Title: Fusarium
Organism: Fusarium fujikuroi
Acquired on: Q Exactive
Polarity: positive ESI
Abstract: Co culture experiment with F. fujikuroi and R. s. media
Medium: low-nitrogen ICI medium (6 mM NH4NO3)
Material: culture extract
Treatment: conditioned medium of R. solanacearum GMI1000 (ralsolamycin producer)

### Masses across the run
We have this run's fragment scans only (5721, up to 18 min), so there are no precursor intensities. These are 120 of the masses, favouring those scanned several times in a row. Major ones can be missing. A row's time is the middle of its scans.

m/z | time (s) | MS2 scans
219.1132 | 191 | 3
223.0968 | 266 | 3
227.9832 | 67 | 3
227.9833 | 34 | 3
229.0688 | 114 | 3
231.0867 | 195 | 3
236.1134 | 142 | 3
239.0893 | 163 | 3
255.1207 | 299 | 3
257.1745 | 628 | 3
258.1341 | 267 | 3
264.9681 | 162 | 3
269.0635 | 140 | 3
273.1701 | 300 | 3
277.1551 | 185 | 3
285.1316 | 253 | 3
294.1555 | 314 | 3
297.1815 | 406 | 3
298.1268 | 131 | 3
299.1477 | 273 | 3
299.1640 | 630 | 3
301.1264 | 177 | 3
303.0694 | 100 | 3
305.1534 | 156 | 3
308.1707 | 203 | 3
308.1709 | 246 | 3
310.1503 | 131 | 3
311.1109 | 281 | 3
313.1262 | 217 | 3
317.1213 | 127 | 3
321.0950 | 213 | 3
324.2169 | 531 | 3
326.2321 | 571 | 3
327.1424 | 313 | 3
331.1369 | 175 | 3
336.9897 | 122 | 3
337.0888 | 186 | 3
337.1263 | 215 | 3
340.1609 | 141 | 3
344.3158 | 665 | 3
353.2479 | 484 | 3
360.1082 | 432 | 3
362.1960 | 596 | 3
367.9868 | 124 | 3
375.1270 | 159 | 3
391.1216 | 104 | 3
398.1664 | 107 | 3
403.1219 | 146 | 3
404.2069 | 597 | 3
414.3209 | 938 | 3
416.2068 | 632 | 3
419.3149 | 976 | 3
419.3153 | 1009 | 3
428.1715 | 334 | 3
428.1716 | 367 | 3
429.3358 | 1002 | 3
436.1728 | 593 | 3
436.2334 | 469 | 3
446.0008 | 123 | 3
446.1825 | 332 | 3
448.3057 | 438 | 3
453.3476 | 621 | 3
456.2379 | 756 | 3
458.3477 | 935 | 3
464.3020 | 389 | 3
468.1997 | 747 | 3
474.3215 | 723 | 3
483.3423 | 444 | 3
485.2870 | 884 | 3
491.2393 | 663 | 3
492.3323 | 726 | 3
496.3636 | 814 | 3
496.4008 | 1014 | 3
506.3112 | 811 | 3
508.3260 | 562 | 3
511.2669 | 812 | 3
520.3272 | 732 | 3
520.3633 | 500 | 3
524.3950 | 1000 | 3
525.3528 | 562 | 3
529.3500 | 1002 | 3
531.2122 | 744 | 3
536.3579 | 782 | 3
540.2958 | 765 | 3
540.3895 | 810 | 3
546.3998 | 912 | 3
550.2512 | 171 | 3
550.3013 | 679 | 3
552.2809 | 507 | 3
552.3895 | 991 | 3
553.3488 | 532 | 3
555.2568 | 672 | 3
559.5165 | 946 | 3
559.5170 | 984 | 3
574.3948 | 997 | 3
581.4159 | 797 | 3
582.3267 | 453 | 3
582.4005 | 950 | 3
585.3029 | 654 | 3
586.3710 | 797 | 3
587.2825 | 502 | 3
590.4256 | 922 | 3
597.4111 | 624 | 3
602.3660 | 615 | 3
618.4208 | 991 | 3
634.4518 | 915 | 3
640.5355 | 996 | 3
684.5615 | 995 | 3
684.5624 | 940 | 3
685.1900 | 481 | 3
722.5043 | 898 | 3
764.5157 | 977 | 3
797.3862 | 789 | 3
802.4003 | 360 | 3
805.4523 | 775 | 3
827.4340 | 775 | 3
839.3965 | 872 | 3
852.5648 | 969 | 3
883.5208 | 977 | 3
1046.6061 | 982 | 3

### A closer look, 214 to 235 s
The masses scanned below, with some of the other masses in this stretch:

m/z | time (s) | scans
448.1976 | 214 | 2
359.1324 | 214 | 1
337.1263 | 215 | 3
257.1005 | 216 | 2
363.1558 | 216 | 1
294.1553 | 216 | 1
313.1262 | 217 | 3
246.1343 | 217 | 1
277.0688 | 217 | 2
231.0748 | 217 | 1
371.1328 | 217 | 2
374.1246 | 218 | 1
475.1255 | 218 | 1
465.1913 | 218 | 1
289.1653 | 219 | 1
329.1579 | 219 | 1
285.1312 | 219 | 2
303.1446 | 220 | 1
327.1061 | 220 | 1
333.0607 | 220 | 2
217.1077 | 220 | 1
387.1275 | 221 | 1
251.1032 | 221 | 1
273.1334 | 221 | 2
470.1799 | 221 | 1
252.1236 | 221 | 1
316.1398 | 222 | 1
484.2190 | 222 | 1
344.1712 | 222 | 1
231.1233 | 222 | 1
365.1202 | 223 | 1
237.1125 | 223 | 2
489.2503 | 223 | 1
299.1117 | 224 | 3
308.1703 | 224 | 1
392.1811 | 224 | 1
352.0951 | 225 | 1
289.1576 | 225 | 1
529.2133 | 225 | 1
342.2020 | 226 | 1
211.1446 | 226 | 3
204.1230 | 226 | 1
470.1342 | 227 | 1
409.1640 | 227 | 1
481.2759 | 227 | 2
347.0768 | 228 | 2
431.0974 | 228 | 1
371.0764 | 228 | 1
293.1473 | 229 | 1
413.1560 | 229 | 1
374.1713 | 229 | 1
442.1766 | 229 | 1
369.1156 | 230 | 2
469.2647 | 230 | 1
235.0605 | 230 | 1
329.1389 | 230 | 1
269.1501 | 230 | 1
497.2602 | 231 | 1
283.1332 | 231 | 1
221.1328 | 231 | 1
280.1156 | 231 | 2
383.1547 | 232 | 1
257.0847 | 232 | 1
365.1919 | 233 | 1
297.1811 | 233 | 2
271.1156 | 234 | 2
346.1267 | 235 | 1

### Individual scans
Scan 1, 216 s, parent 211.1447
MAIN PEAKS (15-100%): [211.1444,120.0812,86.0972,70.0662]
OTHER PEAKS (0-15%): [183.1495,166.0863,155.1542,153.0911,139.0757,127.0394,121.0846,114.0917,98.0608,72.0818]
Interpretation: [M+H]+ of C11H18N2O2; probably Cyclo(proline-leucine), CC(C)CC1NC(=O)C2CCCN2C1=O or a near isomer. Class: Carboxylic acids and derivatives.
Peaks: 70.0662: C4H8N+; 72.0818: C4H10N+; 86.0972: C5H12N+; 98.0608: C5H8NO+; 114.0917: C6H12NO+ loss of C5H7NO; 120.0812: C8H10N+ loss of C3H9NO2; 139.0757: C8H11O2+ loss of C3H8N2; 153.0911: C9H13O2+ loss of C2H6N2; 155.1542: C9H19N2+ loss of C2O2; 166.0863: C9H12NO2+ loss of C2H7N; 183.1495: C10H19N2O+ loss of CO; 211.1444: precursor
Possible structures for C11H18N2O2 [M+H]+ (probability): Cyclo(proline-leucine), CC(C)CC1NC(=O)C2CCCN2C1=O, p=44%; none of these, p=56%

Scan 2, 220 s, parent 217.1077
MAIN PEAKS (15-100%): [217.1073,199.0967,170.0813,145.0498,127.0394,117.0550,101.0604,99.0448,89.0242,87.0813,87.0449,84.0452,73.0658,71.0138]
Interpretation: Tentative composition C10H17O5+. The call may need more than this one scan.
Peaks: 71.0138: C3H3O2+; 73.0658: C4H9O+; 87.0449: C4H7O2+; 87.0813: C5H11O+; 89.0242: C3H5O3+; 99.0448: C5H7O2+; 101.0604: C5H9O2+; 117.0550: C5H9O3+; 127.0394: C6H7O3+ loss of C4H10O2; 145.0498: C6H9O4+ loss of C4H8O; 199.0967: C10H15O4+ loss of H2O; 217.1073: precursor

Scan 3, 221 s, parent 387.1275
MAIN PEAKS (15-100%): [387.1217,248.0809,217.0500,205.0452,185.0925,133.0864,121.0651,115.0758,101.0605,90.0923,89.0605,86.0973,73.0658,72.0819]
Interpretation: Fragments with one fitting formula: 133.0864 C6H13O3+, 121.0651 C8H9O+, 115.0758 C6H11O2+, 101.0605 C5H9O2+, 90.0923 C4H12NO+, 89.0605 C4H9O2+, 86.0973 C5H12N+.

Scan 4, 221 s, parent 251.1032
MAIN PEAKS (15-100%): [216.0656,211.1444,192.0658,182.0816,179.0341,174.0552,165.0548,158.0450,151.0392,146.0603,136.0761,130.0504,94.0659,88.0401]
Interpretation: Likely formula C12H14N2O4 ([M+H]+, ion C12H15N2O4+).
Peaks: 88.0401: C3H6NO2+; 94.0659: C6H8N+; 130.0504: C5H8NO3+; 136.0761: C8H10NO+; 146.0603: C9H8NO+; 151.0392: C8H7O3+; 158.0450: C6H8NO4+ loss of C6H7N; 165.0548: C9H9O3+ loss of C3H6N2O; 174.0552: C10H8NO2+ loss of C2H7NO2; 179.0341: C9H7O4+ loss of C3H8N2; 182.0816: C9H12NO3+ loss of C3H3NO; 192.0658: C10H10NO3+ loss of C2H5NO; 216.0656: C12H10NO3+ loss of H2O + NH3

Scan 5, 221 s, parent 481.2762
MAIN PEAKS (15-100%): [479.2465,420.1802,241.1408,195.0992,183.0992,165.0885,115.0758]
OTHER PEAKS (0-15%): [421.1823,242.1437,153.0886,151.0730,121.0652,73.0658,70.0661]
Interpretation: Possibly a dimer of the ion at 241.1408. Fragments with one fitting formula: 121.0652 C8H9O+, 115.0758 C6H11O2+, 73.0658 C4H9O+, 70.0661 C4H8N+.

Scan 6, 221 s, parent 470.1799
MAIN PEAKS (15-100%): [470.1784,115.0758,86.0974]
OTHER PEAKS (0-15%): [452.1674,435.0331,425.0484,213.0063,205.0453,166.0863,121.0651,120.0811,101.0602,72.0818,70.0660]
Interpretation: Fragments with one fitting formula: 121.0651 C8H9O+, 120.0811 C8H10N+, 115.0758 C6H11O2+, 101.0602 C5H9O2+, 86.0974 C5H12N+, 72.0818 C4H10N+, 70.0660 C4H8N+.

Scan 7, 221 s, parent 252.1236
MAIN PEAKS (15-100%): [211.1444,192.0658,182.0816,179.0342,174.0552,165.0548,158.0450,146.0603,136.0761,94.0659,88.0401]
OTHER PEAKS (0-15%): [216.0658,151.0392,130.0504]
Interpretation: [M+H]+ of C13H17NO4, probably Tyr-C4:0, CCCC(=O)NC(Cc1ccc(O)cc1)C(=O)O. Class: Carboxylic acids and derivatives.
Peaks: 88.0401: C3H6NO2+; 94.0659: C6H8N+; 130.0504: C5H8NO3+; 136.0761: C8H10NO+ tyrosine immonium; 146.0603: C9H8NO+; 151.0392: C8H7O3+; 158.0450: C6H8NO4+ loss of C7H10; 165.0548: C9H9O3+ from *C(Cc1ccc(O)cc1)C(=O)O; 174.0552: C10H8NO2+; 179.0342: C9H7O4+ loss of C4H11N; 182.0816: C9H12NO3+ from *NC(Cc1ccc(O)cc1)C(=O)O; 192.0658: C10H10NO3+ loss of C3H8O
Possible structures for C13H17NO4 [M+H]+ (probability): Tyr-C4:0, CCCC(=O)NC(Cc1ccc(O)cc1)C(=O)O, p=75%; CC(C)C(=O)NC(Cc1ccc(O)cc1)C(=O)O, p=7%; none of these, p=18%

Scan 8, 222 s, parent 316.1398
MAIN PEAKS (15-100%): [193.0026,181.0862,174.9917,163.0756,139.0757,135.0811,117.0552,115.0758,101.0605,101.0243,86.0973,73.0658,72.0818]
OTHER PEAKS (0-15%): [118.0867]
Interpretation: Ranked ion formulas (unconfirmed): C14H22NO7+, score 0.34. Fragments with one fitting formula: 135.0811 C9H11O+, 118.0867 C5H12NO2+, 117.0552 C5H9O3+, 115.0758 C6H11O2+, 101.0605 C5H9O2+, 101.0243 C4H5O3+, 86.0973 C5H12N+.

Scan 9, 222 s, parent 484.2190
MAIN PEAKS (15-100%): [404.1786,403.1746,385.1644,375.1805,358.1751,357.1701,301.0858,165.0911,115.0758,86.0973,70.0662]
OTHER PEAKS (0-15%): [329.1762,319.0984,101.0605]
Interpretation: Fragments with one fitting formula: 115.0758 C6H11O2+, 101.0605 C5H9O2+, 86.0973 C5H12N+.

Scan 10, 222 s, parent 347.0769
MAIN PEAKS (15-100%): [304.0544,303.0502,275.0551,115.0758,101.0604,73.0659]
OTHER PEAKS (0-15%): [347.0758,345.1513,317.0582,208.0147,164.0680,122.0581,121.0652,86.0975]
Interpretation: Fragments with one fitting formula: 121.0652 C8H9O+, 115.0758 C6H11O2+, 101.0604 C5H9O2+, 86.0975 C5H12N+.

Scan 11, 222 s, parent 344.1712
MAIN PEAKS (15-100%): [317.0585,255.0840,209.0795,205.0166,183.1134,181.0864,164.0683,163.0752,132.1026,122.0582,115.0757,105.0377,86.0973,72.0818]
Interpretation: Fragments with one fitting formula: 132.1026 C6H14NO2+, 115.0757 C6H11O2+, 86.0973 C5H12N+.

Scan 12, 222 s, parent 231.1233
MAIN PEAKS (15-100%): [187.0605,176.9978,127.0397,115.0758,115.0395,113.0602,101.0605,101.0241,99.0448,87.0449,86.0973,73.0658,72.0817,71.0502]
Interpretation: Fragments with one fitting formula: 127.0397 C6H7O3+, 115.0758 C6H11O2+, 115.0395 C5H7O3+, 113.0602 C6H9O2+, 101.0605 C5H9O2+, 101.0241 C4H5O3+, 99.0448 C5H7O2+, 87.0449 C4H7O2+, 86.0973 C5H12N+, 72.0817 C4H10N+.

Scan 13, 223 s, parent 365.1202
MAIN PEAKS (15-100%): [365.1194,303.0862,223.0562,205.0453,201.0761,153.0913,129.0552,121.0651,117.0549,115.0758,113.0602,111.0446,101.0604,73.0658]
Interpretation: Fragments with one fitting formula: 129.0552 C6H9O3+, 121.0651 C8H9O+, 117.0549 C5H9O3+, 115.0758 C6H11O2+, 113.0602 C6H9O2+, 111.0446 C6H7O2+, 101.0604 C5H9O2+, 73.0658 C4H9O+.

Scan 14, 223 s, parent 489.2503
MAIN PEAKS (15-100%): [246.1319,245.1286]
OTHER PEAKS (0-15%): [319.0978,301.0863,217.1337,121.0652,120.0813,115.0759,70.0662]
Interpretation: The ion is C28H33N4O4+. Class: Carboxylic acids and derivatives.
Peaks: 70.0662: C4H8N+; 115.0759: C6H11O2+; 120.0813: C8H10N+; 217.1337: C13H17N2O+; 245.1286: C14H17N2O2+

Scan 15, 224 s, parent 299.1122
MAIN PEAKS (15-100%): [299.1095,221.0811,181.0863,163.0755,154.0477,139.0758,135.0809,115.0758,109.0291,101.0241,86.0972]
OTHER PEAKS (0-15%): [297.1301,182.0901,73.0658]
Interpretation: Fragments with one fitting formula: 135.0809 C9H11O+, 115.0758 C6H11O2+, 109.0291 C6H5O2+, 101.0241 C4H5O3+, 86.0972 C5H12N+, 73.0658 C4H9O+.

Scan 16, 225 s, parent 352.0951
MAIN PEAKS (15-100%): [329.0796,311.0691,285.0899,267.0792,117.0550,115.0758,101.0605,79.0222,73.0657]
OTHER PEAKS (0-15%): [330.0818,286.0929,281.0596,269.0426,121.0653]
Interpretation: Fragments with one fitting formula: 121.0653 C8H9O+, 117.0550 C5H9O3+, 115.0758 C6H11O2+, 101.0605 C5H9O2+, 73.0657 C4H9O+.

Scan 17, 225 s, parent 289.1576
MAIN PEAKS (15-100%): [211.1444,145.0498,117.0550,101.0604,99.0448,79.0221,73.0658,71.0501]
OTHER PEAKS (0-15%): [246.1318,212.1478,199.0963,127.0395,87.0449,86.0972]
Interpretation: Ranked ion formulas (unconfirmed): C13H25N2O3S+, score 0.88. Top candidate: [M+H]+ of C13H24N2O3S. If C13H25N2O3S+: assigned product ions: 211.1444 C11H19N2O2+, 127.0395 C6H7O3+, 117.0550 C5H9O3+, 101.0604 C5H9O2+, 99.0448 C5H7O2+, 87.0449 C4H7O2+, 86.0972 C5H12N+, 79.0221 C2H7OS+, 73.0658 C4H9O+, 71.0501 C4H7O+.

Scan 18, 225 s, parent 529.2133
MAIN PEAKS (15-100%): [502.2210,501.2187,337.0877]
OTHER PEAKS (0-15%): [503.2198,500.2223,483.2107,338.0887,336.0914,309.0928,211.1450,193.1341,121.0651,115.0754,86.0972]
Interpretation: Mass differences fit CO to 501.2187. Fragments with one fitting formula: 86.0972 C5H12N+.

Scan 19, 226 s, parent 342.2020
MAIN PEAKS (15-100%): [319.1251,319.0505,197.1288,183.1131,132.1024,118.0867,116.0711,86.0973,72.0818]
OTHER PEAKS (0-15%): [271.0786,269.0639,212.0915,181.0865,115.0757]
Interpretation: Likely formula C16H27N3O5 ([M+H]+, ion C16H28N3O5+).
Peaks: 72.0818: C4H10N+; 86.0973: C5H12N+; 115.0757: C6H11O2+; 116.0711: C5H10NO2+; 118.0867: C5H12NO2+; 132.1024: C6H14NO2+; 181.0865: C10H13O3+; 183.1131: C9H15N2O2+; 197.1288: C10H17N2O2+; 212.0915: C10H14NO4+
Possible structures for C16H27N3O5 [M+H]+ (probability): CC(C)CC(NC(=O)C(NC(=O)C1CCC(=O)N1)C(C)C)C(=O)O (in silico), p=9%; CCC(C)C(NC(=O)C(NC(=O)C1CCC(=O)N1)C(C)C)C(=O)O (in silico), p=4%; none of these, p=87%

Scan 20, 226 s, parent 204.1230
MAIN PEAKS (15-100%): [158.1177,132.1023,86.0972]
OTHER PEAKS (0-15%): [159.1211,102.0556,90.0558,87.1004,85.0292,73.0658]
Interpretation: The ion is C9H18NO4+. Class: Carboxylic acids and derivatives.
Peaks: 86.0972: C5H12N+; 102.0556: C4H8NO2+; 132.1023: C6H14NO2+ loss of C3H4O2; 158.1177: C8H16NO2+ loss of CH2O2

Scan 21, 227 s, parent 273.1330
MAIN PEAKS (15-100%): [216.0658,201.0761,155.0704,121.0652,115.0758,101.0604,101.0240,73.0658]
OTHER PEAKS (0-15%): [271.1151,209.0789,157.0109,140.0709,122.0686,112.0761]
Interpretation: Fragments with one fitting formula: 140.0709 C7H10NO2+, 121.0652 C8H9O+, 115.0758 C6H11O2+, 112.0761 C6H10NO+, 101.0604 C5H9O2+, 101.0240 C4H5O3+, 73.0658 C4H9O+.

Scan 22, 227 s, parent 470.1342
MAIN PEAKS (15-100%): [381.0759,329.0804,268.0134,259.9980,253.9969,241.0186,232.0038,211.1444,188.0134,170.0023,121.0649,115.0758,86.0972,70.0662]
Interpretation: Fragments with one fitting formula: 115.0758 C6H11O2+, 86.0972 C5H12N+.

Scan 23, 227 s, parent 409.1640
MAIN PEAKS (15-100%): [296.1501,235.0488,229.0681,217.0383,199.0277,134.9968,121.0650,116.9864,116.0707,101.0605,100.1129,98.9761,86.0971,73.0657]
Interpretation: Fragments with one fitting formula: 116.0707 C5H10NO2+, 101.0605 C5H9O2+, 100.1129 C6H14N+, 86.0971 C5H12N+, 73.0657 C4H9O+.

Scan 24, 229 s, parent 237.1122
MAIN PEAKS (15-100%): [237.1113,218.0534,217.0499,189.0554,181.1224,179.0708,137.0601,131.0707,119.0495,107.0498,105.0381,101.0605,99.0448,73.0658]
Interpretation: Likely formula C13H16O4 ([M+H]+, ion C13H17O4+).
Peaks: 73.0658: C4H9O+; 99.0448: C5H7O2+; 101.0605: C5H9O2+; 107.0498: C7H7O+; 119.0495: C8H7O+; 131.0707: C6H11O3+; 137.0601: C8H9O2+; 179.0708: C10H11O3+ loss of C3H6O; 181.1224: C11H17O2+ loss of C2O2; 189.0554: C11H9O3+; 237.1113: precursor

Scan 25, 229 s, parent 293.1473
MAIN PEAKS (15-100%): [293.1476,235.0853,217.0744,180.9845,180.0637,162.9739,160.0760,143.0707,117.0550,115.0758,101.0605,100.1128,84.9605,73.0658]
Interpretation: Fragments with one fitting formula: 143.0707 C7H11O3+, 117.0550 C5H9O3+, 115.0758 C6H11O2+, 101.0605 C5H9O2+, 100.1128 C6H14N+.

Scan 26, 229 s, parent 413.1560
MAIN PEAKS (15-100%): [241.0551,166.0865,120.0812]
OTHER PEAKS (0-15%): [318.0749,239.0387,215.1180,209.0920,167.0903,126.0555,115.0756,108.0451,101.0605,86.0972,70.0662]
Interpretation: Fragments with one fitting formula: 126.0555 C6H8NO2+, 120.0812 C8H10N+, 115.0756 C6H11O2+, 108.0451 C6H6NO+, 101.0605 C5H9O2+, 86.0972 C5H12N+.

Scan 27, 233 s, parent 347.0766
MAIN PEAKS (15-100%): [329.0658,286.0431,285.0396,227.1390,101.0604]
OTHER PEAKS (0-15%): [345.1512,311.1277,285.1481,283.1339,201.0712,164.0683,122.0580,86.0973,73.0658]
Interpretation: Tentative composition C17H15O8+.
Peaks: 101.0604: C5H9O2+; 201.0712: C16H9+; 285.0396: C15H9O6+ loss of C2H6O2; 329.0658: C17H13O7+ loss of H2O

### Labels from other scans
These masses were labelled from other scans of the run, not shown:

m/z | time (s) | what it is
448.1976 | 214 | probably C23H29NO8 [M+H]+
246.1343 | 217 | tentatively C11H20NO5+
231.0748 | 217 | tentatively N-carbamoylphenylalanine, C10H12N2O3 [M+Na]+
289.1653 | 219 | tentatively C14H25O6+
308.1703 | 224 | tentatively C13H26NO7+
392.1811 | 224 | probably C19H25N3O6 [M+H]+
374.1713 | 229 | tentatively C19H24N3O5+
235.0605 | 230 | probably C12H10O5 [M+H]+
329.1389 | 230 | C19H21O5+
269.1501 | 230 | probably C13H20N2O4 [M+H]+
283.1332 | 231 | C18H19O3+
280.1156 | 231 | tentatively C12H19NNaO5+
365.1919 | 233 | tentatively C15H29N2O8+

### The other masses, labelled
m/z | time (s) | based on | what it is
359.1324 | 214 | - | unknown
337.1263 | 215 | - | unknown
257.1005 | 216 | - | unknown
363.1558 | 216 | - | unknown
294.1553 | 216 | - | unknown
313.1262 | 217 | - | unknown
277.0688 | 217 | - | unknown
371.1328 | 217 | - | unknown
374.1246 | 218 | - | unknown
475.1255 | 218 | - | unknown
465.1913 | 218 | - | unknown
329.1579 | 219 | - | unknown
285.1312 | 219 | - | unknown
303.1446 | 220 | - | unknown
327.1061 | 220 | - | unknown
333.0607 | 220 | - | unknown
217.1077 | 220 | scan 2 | tentatively C10H17O5+
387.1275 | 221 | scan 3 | unknown
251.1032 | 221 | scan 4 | probably C12H14N2O4 [M+H]+
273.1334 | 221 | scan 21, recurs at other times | unknown (perhaps background, or a peak's tail)
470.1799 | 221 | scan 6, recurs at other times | unknown (perhaps background, or a peak's tail)
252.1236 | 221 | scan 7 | likely Tyr-C4:0, C13H17NO4 [M+H]+
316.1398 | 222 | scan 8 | unknown
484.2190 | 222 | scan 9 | unknown
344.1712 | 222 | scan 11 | unknown
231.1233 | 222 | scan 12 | unknown
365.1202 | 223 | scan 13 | unknown
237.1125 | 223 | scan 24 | probably C13H16O4 [M+H]+
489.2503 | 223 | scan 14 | C28H33N4O4+
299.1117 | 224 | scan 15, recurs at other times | unknown (perhaps background, or a peak's tail)
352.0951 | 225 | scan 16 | unknown
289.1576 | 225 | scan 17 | unknown
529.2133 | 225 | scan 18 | unknown
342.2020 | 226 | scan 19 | probably C16H27N3O5 [M+H]+
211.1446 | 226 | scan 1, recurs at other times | likely Cyclo(proline-leucine) or an isomer, C11H18N2O2 [M+H]+ (perhaps background, or a peak's tail)
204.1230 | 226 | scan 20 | C9H18NO4+
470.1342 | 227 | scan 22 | unknown
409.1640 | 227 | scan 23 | unknown
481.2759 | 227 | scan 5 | unknown
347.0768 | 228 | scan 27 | tentatively C17H15O8+
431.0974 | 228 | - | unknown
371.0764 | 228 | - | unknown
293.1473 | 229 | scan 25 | unknown
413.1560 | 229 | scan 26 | unknown
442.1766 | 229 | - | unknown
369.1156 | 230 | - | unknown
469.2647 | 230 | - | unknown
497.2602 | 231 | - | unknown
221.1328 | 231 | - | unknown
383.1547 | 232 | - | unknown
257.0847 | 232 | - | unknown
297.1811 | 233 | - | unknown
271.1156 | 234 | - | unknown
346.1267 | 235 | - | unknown